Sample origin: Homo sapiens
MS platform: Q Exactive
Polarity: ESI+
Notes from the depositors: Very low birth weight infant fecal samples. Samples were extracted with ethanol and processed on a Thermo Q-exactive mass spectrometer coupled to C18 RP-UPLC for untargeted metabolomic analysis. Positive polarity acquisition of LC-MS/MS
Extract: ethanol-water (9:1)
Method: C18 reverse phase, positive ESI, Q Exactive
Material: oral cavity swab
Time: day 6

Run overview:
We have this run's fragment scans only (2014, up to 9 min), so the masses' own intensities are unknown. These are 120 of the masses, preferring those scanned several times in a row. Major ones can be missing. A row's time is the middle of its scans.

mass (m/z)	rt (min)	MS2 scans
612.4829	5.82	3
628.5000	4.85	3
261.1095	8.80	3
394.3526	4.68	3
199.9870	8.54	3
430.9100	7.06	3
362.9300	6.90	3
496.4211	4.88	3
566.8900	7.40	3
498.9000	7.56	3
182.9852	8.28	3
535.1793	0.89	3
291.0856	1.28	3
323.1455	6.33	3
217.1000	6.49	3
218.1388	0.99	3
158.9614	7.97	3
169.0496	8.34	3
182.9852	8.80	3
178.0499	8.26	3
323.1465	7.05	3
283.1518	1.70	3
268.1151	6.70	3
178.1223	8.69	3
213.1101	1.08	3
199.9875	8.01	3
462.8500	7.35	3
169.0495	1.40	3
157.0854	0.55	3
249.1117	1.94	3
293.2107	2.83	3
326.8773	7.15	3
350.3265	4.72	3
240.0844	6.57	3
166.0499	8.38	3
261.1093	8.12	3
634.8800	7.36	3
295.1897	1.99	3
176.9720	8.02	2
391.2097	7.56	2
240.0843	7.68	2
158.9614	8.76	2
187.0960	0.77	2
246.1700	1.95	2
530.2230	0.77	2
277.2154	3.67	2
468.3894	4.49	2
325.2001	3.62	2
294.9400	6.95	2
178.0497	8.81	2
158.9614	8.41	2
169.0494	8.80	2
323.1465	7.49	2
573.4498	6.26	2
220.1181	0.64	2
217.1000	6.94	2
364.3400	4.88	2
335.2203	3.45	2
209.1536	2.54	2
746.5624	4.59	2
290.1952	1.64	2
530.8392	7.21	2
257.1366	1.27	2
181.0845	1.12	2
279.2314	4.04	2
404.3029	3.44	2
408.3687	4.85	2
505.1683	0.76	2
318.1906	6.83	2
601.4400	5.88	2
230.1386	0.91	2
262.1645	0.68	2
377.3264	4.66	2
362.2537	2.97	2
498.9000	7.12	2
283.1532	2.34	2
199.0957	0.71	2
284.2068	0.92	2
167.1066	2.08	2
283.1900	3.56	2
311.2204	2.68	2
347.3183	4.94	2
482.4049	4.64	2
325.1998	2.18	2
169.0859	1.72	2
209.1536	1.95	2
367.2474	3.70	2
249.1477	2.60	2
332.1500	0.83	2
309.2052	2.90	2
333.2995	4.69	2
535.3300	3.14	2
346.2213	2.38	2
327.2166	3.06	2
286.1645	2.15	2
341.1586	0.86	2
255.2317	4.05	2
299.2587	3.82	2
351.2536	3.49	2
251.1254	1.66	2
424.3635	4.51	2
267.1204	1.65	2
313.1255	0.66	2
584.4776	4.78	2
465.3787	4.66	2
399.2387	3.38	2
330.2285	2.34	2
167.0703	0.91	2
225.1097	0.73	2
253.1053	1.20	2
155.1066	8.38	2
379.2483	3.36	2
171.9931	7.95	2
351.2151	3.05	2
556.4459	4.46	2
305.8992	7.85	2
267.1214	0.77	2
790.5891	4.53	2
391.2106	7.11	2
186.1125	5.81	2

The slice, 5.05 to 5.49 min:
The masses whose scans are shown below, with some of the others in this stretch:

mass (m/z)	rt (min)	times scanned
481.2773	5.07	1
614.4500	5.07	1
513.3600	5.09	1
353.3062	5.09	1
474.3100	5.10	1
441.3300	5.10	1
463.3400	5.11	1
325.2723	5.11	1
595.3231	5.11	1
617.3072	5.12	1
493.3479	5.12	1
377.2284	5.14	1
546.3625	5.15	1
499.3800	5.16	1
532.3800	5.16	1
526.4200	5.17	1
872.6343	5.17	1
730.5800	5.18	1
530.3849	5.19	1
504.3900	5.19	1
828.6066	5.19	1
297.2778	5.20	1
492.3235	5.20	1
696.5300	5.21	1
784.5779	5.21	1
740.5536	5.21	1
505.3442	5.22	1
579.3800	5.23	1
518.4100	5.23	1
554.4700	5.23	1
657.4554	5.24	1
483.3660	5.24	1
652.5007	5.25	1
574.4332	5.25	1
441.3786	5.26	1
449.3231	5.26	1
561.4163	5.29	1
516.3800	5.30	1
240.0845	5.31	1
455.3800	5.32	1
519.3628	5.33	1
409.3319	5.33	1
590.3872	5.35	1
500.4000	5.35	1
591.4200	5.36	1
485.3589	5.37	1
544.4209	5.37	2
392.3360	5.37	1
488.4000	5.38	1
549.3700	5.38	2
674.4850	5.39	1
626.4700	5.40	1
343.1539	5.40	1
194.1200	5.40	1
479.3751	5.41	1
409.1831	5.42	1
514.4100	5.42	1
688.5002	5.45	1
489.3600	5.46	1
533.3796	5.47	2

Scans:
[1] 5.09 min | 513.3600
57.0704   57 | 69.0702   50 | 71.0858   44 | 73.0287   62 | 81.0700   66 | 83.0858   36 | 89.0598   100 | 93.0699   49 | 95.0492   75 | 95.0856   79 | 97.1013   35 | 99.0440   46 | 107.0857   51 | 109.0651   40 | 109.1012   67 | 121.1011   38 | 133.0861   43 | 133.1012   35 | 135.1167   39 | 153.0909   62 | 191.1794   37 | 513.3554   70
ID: By mass alone: 135.1167 C10H15+, 109.1012 C8H13+, 107.0857 C8H11+, 97.1013 C7H13+, 95.0856 C7H11+, 93.0699 C7H9+, 89.0598 C4H9O2+, 83.0858 C6H11+, 81.0700 C6H9+, 73.0287 C3H5O2+, 71.0858 C5H11+, 69.0702 C5H9+, 57.0704 C4H9+. Possible markers: 89.0598 (polyethylene glycol unit). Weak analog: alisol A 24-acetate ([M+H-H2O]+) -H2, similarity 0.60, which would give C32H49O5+.

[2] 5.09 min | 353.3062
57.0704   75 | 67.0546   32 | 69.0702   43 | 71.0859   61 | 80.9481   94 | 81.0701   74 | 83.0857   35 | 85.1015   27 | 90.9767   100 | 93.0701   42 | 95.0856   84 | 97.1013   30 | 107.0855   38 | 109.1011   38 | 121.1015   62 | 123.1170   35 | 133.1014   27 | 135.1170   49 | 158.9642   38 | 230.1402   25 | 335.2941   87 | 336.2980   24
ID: Composition C22H41O3+; not identified further. (p = 0.99).
Annotated peaks: 57.0704: C4H9+; 67.0546: C5H7+; 69.0702: C5H9+; 71.0859: C5H11+; 81.0701: C6H9+; 83.0857: C6H11+; 85.1015: C6H13+; 93.0701: C7H9+; 95.0856: C7H11+; 97.1013: C7H13+; 107.0855: C8H11+; 109.1011: C8H13+; 123.1170: C9H15+; 135.1170: C10H15+; 335.2941: C22H39O2+ (H2O lost)

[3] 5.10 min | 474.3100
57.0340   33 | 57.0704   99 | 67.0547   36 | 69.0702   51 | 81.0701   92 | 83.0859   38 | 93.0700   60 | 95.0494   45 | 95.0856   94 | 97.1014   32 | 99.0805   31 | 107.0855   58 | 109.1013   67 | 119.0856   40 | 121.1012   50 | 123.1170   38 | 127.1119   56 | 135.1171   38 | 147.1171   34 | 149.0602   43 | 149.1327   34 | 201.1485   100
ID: By mass alone: 149.1327 C11H17+, 147.1171 C11H15+, 135.1171 C10H15+, 123.1170 C9H15+, 119.0856 C9H11+, 109.1013 C8H13+, 107.0855 C8H11+, 97.1014 C7H13+, 95.0856 C7H11+, 93.0700 C7H9+, 83.0859 C6H11+, 81.0701 C6H9+, 69.0702 C5H9+, 67.0547 C5H7+, 57.0704 C4H9+, 57.0340 C3H5O+.

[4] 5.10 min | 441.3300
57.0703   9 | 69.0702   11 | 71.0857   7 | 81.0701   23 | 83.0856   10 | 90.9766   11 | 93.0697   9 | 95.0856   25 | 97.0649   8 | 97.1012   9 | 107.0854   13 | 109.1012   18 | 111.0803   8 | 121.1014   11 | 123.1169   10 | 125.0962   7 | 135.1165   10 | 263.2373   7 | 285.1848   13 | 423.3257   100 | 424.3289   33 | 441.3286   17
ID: By mass alone: 135.1165 C10H15+, 123.1169 C9H15+, 109.1012 C8H13+, 107.0854 C8H11+, 97.1012 C7H13+, 95.0856 C7H11+, 93.0697 C7H9+, 83.0856 C6H11+, 81.0701 C6H9+, 71.0857 C5H11+, 69.0702 C5H9+, 57.0703 C4H9+.

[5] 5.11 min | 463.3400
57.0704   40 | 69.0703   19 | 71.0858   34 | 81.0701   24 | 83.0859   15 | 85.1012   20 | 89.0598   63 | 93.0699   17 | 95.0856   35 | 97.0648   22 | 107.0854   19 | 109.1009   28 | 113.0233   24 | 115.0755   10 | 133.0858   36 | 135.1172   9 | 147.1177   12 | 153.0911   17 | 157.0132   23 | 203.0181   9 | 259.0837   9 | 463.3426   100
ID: Tentative composition C28H47O5+. This scan alone may not settle the call. (p = 0.78).
Annotated peaks: 57.0704: C4H9+; 69.0703: C5H9+; 71.0858: C5H11+; 81.0701: C6H9+; 83.0859: C6H11+; 85.1012: C6H13+; 93.0699: C7H9+; 95.0856: C7H11+; 97.0648: C6H9O+; 107.0854: C8H11+; 109.1009: C8H13+; 113.0233: C5H5O3+; 115.0755: C6H11O2+; 135.1172: C10H15+; 147.1177: C11H15+; 153.0911: C9H13O2+; 157.0132: C6H5O5+; 463.3426: C28H47O5+ (precursor)

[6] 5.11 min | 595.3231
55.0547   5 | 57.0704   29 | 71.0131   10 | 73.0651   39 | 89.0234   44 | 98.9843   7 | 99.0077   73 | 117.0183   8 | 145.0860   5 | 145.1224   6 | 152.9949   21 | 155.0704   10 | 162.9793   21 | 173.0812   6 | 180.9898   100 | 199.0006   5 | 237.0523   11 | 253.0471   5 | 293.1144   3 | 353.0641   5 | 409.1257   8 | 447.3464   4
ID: Tentative composition C28H52O11P+. (p = 0.65).
Annotated peaks: 55.0547: C4H7+; 57.0704: C4H9+; 71.0131: C3H3O2+; 73.0651: C4H9O+; 89.0234: C3H5O3+; 98.9843: H4O4P+; 99.0077: C4H3O3+; 117.0183: C4H5O4+; 145.0860: C7H13O3+; 145.1224: C8H17O2+; 152.9949: C3H6O5P+; 155.0704: C8H11O3+; 162.9793: C4H4O5P+; 173.0812: C8H13O4+; 180.9898: C4H6O6P+; 199.0006: C4H8O7P+; 237.0523: C8H14O6P+; 253.0471: C8H14O7P+; 353.0641: C12H18O10P+; 409.1257: C16H26O10P+

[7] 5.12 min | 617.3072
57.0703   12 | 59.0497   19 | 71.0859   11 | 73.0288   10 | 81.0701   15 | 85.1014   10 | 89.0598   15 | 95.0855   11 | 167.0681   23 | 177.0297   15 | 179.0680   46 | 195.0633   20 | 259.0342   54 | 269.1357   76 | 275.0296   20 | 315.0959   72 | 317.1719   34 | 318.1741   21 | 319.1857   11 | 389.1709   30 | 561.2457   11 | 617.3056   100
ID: Neutral losses: C4H8 to 561.2457. By mass alone: 95.0855 C7H11+, 89.0598 C4H9O2+, 85.1014 C6H13+, 81.0701 C6H9+, 73.0288 C3H5O2+, 71.0859 C5H11+, 59.0497 C3H7O+, 57.0703 C4H9+. Possible markers: 89.0598 (polyethylene glycol unit).

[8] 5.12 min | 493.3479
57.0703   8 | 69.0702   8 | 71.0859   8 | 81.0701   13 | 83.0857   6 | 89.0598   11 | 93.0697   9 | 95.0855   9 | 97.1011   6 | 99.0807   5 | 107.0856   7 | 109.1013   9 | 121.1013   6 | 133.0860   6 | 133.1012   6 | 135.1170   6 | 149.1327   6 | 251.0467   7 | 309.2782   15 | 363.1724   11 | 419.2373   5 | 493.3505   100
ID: By mass alone: 149.1327 C11H17+, 135.1170 C10H15+, 109.1013 C8H13+, 107.0856 C8H11+, 97.1011 C7H13+, 95.0855 C7H11+, 93.0697 C7H9+, 89.0598 C4H9O2+, 83.0857 C6H11+, 81.0701 C6H9+, 71.0859 C5H11+, 69.0702 C5H9+, 57.0703 C4H9+. Possible markers: 89.0598 (polyethylene glycol unit).

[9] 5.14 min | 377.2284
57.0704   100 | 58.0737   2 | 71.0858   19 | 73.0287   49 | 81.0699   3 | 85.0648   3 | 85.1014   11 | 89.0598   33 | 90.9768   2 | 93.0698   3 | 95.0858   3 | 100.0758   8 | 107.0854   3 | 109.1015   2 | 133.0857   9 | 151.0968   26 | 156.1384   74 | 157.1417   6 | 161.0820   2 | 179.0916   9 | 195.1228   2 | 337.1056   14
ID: By mass alone: 89.0598 C4H9O2+, 85.1014 C6H13+, 73.0287 C3H5O2+, 71.0858 C5H11+, 57.0704 C4H9+. Possible markers: 89.0598 (polyethylene glycol unit). Tentative formulas, best first: C17H33N2O7+ 0.15.

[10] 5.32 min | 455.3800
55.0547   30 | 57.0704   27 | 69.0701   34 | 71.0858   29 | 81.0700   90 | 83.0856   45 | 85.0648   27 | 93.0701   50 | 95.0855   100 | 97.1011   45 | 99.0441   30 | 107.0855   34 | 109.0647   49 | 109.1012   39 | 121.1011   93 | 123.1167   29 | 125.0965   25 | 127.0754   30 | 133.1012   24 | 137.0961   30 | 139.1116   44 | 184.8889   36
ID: By mass alone: 123.1167 C9H15+, 109.1012 C8H13+, 107.0855 C8H11+, 97.1011 C7H13+, 95.0855 C7H11+, 93.0701 C7H9+, 83.0856 C6H11+, 81.0700 C6H9+, 71.0858 C5H11+, 69.0701 C5H9+, 57.0704 C4H9+, 55.0547 C4H7+.

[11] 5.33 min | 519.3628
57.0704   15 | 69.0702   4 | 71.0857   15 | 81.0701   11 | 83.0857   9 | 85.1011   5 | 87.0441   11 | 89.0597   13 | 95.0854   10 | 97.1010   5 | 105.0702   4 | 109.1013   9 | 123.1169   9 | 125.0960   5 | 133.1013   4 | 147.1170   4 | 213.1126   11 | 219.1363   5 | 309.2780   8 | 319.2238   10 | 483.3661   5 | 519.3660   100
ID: By mass alone: 147.1170 C11H15+, 123.1169 C9H15+, 109.1013 C8H13+, 105.0702 C8H9+, 97.1010 C7H13+, 95.0854 C7H11+, 89.0597 C4H9O2+, 87.0441 C4H7O2+, 85.1011 C6H13+, 83.0857 C6H11+, 81.0701 C6H9+, 71.0857 C5H11+, 69.0702 C5H9+, 57.0704 C4H9+. Possible markers: 89.0597 (polyethylene glycol unit). Tentative formulas, best first: C26H51N2O8+ 0.15.

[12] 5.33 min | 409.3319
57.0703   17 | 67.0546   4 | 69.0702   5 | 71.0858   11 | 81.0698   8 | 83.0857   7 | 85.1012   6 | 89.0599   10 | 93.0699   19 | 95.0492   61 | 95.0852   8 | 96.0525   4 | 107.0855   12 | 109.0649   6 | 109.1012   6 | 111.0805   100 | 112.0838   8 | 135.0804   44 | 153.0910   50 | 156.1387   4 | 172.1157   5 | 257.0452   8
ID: C25H45O4+; most likely C25H44O4 as [M+H]+. No structure assigned. (p = 0.76).
Annotated peaks: 57.0703: C4H9+; 67.0546: C5H7+; 69.0702: C5H9+; 71.0858: C5H11+; 81.0698: C6H9+; 83.0857: C6H11+; 85.1012: C6H13+; 93.0699: C7H9+; 95.0492: C6H7O+; 95.0852: C7H11+; 107.0855: C8H11+; 109.0649: C7H9O+; 109.1012: C8H13+; 111.0805: C7H11O+; 153.0910: C9H13O2+

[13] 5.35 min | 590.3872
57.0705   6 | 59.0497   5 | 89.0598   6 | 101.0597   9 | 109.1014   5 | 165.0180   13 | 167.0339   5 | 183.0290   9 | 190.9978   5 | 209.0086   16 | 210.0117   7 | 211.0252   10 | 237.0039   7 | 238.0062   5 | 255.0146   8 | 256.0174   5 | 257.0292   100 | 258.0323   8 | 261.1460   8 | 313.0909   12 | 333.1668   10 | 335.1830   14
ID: By mass alone: 89.0598 C4H9O2+, 59.0497 C3H7O+, 57.0705 C4H9+.

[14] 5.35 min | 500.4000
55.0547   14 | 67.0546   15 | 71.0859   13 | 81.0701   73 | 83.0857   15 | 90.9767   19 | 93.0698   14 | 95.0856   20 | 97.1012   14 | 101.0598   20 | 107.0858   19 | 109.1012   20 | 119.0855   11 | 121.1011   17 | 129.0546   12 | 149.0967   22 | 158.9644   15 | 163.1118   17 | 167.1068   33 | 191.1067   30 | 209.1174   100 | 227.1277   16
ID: By mass alone: 119.0855 C9H11+, 109.1012 C8H13+, 107.0858 C8H11+, 97.1012 C7H13+, 95.0856 C7H11+, 93.0698 C7H9+, 83.0857 C6H11+, 81.0701 C6H9+, 71.0859 C5H11+, 67.0546 C5H7+, 55.0547 C4H7+.

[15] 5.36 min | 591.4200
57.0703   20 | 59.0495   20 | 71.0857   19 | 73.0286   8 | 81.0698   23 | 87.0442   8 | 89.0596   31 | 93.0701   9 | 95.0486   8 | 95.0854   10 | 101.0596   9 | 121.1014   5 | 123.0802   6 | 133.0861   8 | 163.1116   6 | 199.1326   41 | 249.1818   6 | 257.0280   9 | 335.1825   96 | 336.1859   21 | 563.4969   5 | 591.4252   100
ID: Tentative composition C35H59O7+. This scan alone may not settle the call. (p = 0.62).
Annotated peaks: 57.0703: C4H9+; 59.0495: C3H7O+; 71.0857: C5H11+; 73.0286: C3H5O2+; 81.0698: C6H9+; 87.0442: C4H7O2+; 93.0701: C7H9+; 95.0486: C6H7O+; 95.0854: C7H11+; 101.0596: C5H9O2+; 163.1116: C11H15O+; 199.1326: C11H19O3+; 591.4252: C35H59O7+ (precursor)
Chance of each structure for C35H58O7 [M+H]+: CCC(CCC(C)C1CCC2C3C(=O)C=C4CC(OC5OC(CO)C(O)C(O)C5O)CCC4(C)C3CCC12C)C(C)C 0.26; something else 0.74

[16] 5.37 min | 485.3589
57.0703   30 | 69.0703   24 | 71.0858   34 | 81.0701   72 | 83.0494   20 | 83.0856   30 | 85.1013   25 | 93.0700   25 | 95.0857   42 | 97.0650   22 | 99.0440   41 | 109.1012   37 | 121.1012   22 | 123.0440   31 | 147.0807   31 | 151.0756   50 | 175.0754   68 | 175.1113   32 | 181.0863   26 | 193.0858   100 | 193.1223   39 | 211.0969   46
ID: Tentative composition C31H49O4+. This scan alone may not settle the call. (p = 0.64).
Annotated peaks: 57.0703: C4H9+; 69.0703: C5H9+; 71.0858: C5H11+; 81.0701: C6H9+; 83.0494: C5H7O+; 83.0856: C6H11+; 85.1013: C6H13+; 93.0700: C7H9+; 95.0857: C7H11+; 97.0650: C6H9O+; 99.0440: C5H7O2+; 109.1012: C8H13+; 123.0440: C7H7O2+; 147.0807: C10H11O+; 151.0756: C9H11O2+; 175.0754: C11H11O2+; 175.1113: C12H15O+; 181.0863: C10H13O3+; 193.0858: C11H13O3+; 193.1223: C12H17O2+; 211.0969: C11H15O4+

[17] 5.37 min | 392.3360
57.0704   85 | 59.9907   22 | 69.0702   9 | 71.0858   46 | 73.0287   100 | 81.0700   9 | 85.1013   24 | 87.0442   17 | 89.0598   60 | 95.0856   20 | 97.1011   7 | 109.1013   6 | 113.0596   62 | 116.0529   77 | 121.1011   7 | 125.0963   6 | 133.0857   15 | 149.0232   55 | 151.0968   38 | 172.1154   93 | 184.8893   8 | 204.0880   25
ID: C21H46NO5+; most likely C21H42O5 as [M+NH4]+. No structure assigned. (p = 0.74).
Annotated peaks: 57.0704: C4H9+; 69.0702: C5H9+; 71.0858: C5H11+; 73.0287: C3H5O2+; 81.0700: C6H9+; 85.1013: C6H13+; 87.0442: C4H7O2+; 95.0856: C7H11+; 97.1011: C7H13+; 109.1013: C8H13+; 113.0596: C6H9O2+; 151.0968: C6H15O4+
Chance of each structure for C21H42O5 [M+NH4]+: CCCCCCCCCCCCCCOCCOCCOCCOC=O (in silico) 0.17; something else 0.83

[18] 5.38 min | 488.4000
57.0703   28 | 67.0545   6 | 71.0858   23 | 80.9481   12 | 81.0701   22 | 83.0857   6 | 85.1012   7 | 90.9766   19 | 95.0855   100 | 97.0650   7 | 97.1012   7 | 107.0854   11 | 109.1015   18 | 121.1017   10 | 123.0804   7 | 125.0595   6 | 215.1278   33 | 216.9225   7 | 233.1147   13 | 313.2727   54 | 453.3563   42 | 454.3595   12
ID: By mass alone: 109.1015 C8H13+, 107.0854 C8H11+, 97.1012 C7H13+, 95.0855 C7H11+, 85.1012 C6H13+, 83.0857 C6H11+, 81.0701 C6H9+, 71.0858 C5H11+, 67.0545 C5H7+, 57.0703 C4H9+.

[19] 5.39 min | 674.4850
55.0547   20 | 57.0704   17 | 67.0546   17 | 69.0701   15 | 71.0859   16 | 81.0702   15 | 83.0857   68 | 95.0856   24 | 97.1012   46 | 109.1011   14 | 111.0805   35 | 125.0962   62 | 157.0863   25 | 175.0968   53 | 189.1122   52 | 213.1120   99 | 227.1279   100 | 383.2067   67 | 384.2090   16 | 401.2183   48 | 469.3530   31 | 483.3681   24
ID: Tentative composition C36H68NO10+.
Annotated peaks: 55.0547: C4H7+; 57.0704: C4H9+; 67.0546: C5H7+; 69.0701: C5H9+; 71.0859: C5H11+; 81.0702: C6H9+; 83.0857: C6H11+; 95.0856: C7H11+; 97.1012: C7H13+; 109.1011: C8H13+; 111.0805: C7H11O+; 157.0863: C8H13O3+; 175.0968: C8H15O4+; 189.1122: C9H17O4+; 213.1120: C11H17O4+; 227.1279: C12H19O4+; 401.2183: C20H33O8+; 469.3530: C27H49O6+; 483.3681: C28H51O6+

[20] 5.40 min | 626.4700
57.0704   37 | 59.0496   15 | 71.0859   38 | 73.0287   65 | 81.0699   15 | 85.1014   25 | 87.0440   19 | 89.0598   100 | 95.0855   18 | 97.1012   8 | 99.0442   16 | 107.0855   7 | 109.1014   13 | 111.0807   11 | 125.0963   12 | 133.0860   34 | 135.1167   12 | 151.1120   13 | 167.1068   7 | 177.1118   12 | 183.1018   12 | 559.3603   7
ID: By mass alone: 135.1167 C10H15+, 109.1014 C8H13+, 107.0855 C8H11+, 97.1012 C7H13+, 95.0855 C7H11+, 89.0598 C4H9O2+, 87.0440 C4H7O2+, 85.1014 C6H13+, 81.0699 C6H9+, 73.0287 C3H5O2+, 71.0859 C5H11+, 59.0496 C3H7O+, 57.0704 C4H9+. Possible markers: 89.0598 (polyethylene glycol unit).

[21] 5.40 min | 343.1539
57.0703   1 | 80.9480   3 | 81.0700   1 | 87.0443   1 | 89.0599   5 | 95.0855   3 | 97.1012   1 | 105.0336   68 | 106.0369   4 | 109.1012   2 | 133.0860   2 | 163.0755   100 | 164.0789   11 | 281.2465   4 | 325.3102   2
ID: Tentatively Di(propylene glycol) dibenzoate, CC(COCC(C)OC(=O)c1ccccc1)OC(=O)c1ccccc1 (C20H22O5, [M+H]+). (p = 0.61).
Annotated peaks: 105.0336: C7H5O+; 163.0755: C10H11O2+
Chance of each structure for C20H22O5 [M+H]+: Di(propylene glycol) dibenzoate, CC(COCC(C)OC(=O)c1ccccc1)OC(=O)c1ccccc1 0.61; 2-(2-benzoyloxypropoxy)propyl benzoate, CC(COC(=O)c1ccccc1)OCC(C)OC(=O)c1ccccc1 0.11; 3-(3-benzoyloxypropoxy)propyl benzoate, O=C(OCCCOCCCOC(=O)c1ccccc1)c1ccccc1 0.10; 2-(1-benzoyloxypropan-2-yloxy)propyl benzoate, CC(COC(=O)c1ccccc1)OC(C)COC(=O)c1ccccc1 0.09; something else 0.09

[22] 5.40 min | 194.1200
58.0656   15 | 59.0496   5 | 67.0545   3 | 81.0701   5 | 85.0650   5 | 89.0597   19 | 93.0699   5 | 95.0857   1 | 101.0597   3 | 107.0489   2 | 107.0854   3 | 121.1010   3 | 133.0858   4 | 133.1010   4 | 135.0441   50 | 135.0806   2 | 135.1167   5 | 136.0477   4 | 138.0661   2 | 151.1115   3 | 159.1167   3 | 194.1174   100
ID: C11H16NO2+; most likely C11H15NO2 as [M+H]+. No structure assigned. (p = 0.76).
Annotated peaks: 58.0656: C3H8N+; 59.0496: C3H7O+; 67.0545: C5H7+; 81.0701: C6H9+; 85.0650: C5H9O+; 93.0699: C7H9+; 101.0597: C5H9O2+ (C6H7N lost); 107.0854: C8H11+ (C3H5NO2 lost); 135.0441: C8H7O2+ (C3H9N lost); 135.1167: C10H15+ (CHNO2 lost); 151.1115: C10H15O+ (HNCO lost); 194.1174: C11H16NO2+ (precursor)
Chance of each structure for C11H15NO2 [M+H]+: Butyl 4-aminobenzoate, CCCCOC(=O)c1ccc(N)cc1 0.20; pentyl pyridine-4-carboxylate, CCCCCOC(=O)c1ccncc1 0.04; something else 0.76

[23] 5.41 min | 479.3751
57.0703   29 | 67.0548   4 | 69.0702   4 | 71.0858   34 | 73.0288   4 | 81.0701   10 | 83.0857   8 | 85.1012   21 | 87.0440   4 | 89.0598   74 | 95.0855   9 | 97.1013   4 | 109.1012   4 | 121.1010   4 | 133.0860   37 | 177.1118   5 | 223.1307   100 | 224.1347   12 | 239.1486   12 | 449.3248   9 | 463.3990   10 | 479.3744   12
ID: Tentative composition C27H52NaO5+. (p = 0.78).
Annotated peaks: 57.0703: C4H9+; 69.0702: C5H9+; 71.0858: C5H11+; 73.0288: C3H5O2+; 81.0701: C6H9+; 83.0857: C6H11+; 85.1012: C6H13+; 95.0855: C7H11+; 97.1013: C7H13+; 109.1012: C8H13+; 223.1307: C11H20NaO3+; 449.3248: C25H46NaO5+ (C2H6 lost); 479.3744: C27H52NaO5+ (precursor)

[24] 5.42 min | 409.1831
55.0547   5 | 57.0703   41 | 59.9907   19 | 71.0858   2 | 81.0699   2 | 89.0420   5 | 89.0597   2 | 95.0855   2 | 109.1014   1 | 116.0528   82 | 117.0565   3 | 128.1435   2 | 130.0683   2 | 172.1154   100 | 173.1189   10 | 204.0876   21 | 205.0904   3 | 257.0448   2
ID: Tentative composition C16H34KO9+. Another ion of the same compound would help confirm this. Some main peaks are unassigned, so the spectrum may be mixed.

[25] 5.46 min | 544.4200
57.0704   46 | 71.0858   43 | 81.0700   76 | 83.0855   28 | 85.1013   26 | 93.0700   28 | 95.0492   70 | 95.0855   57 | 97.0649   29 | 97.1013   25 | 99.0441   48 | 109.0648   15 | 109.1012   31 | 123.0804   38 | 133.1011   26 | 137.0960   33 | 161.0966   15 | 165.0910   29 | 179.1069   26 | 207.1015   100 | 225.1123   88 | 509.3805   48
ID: C30H58NO7+; most likely C30H54O7 as [M+NH4]+. No structure assigned. (p = 0.82).
Annotated peaks: 57.0704: C4H9+; 71.0858: C5H11+; 81.0700: C6H9+; 83.0855: C6H11+; 85.1013: C6H13+; 93.0700: C7H9+; 95.0492: C6H7O+; 95.0855: C7H11+; 97.0649: C6H9O+; 97.1013: C7H13+; 99.0441: C5H7O2+; 109.0648: C7H9O+; 109.1012: C8H13+; 137.0960: C9H13O+; 161.0966: C11H13O+; 165.0910: C10H13O2+; 179.1069: C11H15O2+; 207.1015: C12H15O3+; 225.1123: C12H17O4+; 509.3805: C30H53O6+ (H2O + NH3 lost)

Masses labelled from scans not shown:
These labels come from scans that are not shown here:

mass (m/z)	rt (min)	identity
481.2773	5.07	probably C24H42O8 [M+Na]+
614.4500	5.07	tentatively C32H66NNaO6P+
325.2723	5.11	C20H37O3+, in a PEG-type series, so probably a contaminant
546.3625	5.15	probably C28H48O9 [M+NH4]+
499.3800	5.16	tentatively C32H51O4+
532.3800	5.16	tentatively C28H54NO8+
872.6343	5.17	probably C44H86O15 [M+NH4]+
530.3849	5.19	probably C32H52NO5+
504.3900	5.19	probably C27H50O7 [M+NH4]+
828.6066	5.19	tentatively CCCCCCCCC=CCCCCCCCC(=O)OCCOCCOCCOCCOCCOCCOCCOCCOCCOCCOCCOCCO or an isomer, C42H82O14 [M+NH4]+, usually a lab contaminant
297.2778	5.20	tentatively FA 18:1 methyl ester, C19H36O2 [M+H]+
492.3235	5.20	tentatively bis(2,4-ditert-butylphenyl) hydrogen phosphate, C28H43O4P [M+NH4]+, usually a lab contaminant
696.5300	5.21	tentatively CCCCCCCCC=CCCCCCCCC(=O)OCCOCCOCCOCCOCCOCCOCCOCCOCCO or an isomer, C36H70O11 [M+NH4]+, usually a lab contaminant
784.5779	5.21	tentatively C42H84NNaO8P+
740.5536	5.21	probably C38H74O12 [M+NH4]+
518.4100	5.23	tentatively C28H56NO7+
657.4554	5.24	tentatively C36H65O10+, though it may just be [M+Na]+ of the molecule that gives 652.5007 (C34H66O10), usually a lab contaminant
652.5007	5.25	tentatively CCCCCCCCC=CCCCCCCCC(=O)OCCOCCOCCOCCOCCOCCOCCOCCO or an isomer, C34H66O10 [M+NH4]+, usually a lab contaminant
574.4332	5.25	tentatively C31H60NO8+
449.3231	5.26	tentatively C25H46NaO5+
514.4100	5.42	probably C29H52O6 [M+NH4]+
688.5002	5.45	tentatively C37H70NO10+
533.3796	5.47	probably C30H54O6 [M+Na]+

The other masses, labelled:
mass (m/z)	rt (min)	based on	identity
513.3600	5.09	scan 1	unknown
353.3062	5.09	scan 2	C22H41O3+
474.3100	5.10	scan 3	unknown
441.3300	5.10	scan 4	unknown
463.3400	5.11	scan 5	tentatively C28H47O5+
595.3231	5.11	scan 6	tentatively C28H52O11P+
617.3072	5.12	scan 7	unknown
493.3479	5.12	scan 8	unknown
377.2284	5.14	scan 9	unknown
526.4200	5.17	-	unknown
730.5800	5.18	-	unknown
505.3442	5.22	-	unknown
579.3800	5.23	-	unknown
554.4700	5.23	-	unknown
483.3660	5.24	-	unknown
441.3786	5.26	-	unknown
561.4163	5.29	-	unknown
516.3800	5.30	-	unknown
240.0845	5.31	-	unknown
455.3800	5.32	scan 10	unknown
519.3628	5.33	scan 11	unknown
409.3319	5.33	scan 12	probably C25H44O4 [M+H]+
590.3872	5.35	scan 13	unknown
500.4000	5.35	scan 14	unknown
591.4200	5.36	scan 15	tentatively C35H59O7+
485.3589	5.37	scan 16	tentatively C31H49O4+
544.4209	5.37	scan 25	probably C30H54O7 [M+NH4]+
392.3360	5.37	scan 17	probably C21H42O5 [M+NH4]+
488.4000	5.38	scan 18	unknown
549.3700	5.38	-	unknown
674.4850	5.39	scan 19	tentatively C36H68NO10+
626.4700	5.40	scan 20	unknown
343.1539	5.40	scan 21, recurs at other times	tentatively Di(propylene glycol) dibenzoate, C20H22O5 [M+H]+, usually a lab contaminant (perhaps background, or a peak's tail)
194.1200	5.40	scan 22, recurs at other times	probably C11H15NO2 [M+H]+ (perhaps background, or a peak's tail)
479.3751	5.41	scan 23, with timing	tentatively C27H52NaO5+, though it may just be [M+H-H2O]+ of the molecule that gives 514.4100 (C29H52O6)
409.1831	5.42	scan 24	tentatively C16H34KO9+ (the spectrum may be mixed)
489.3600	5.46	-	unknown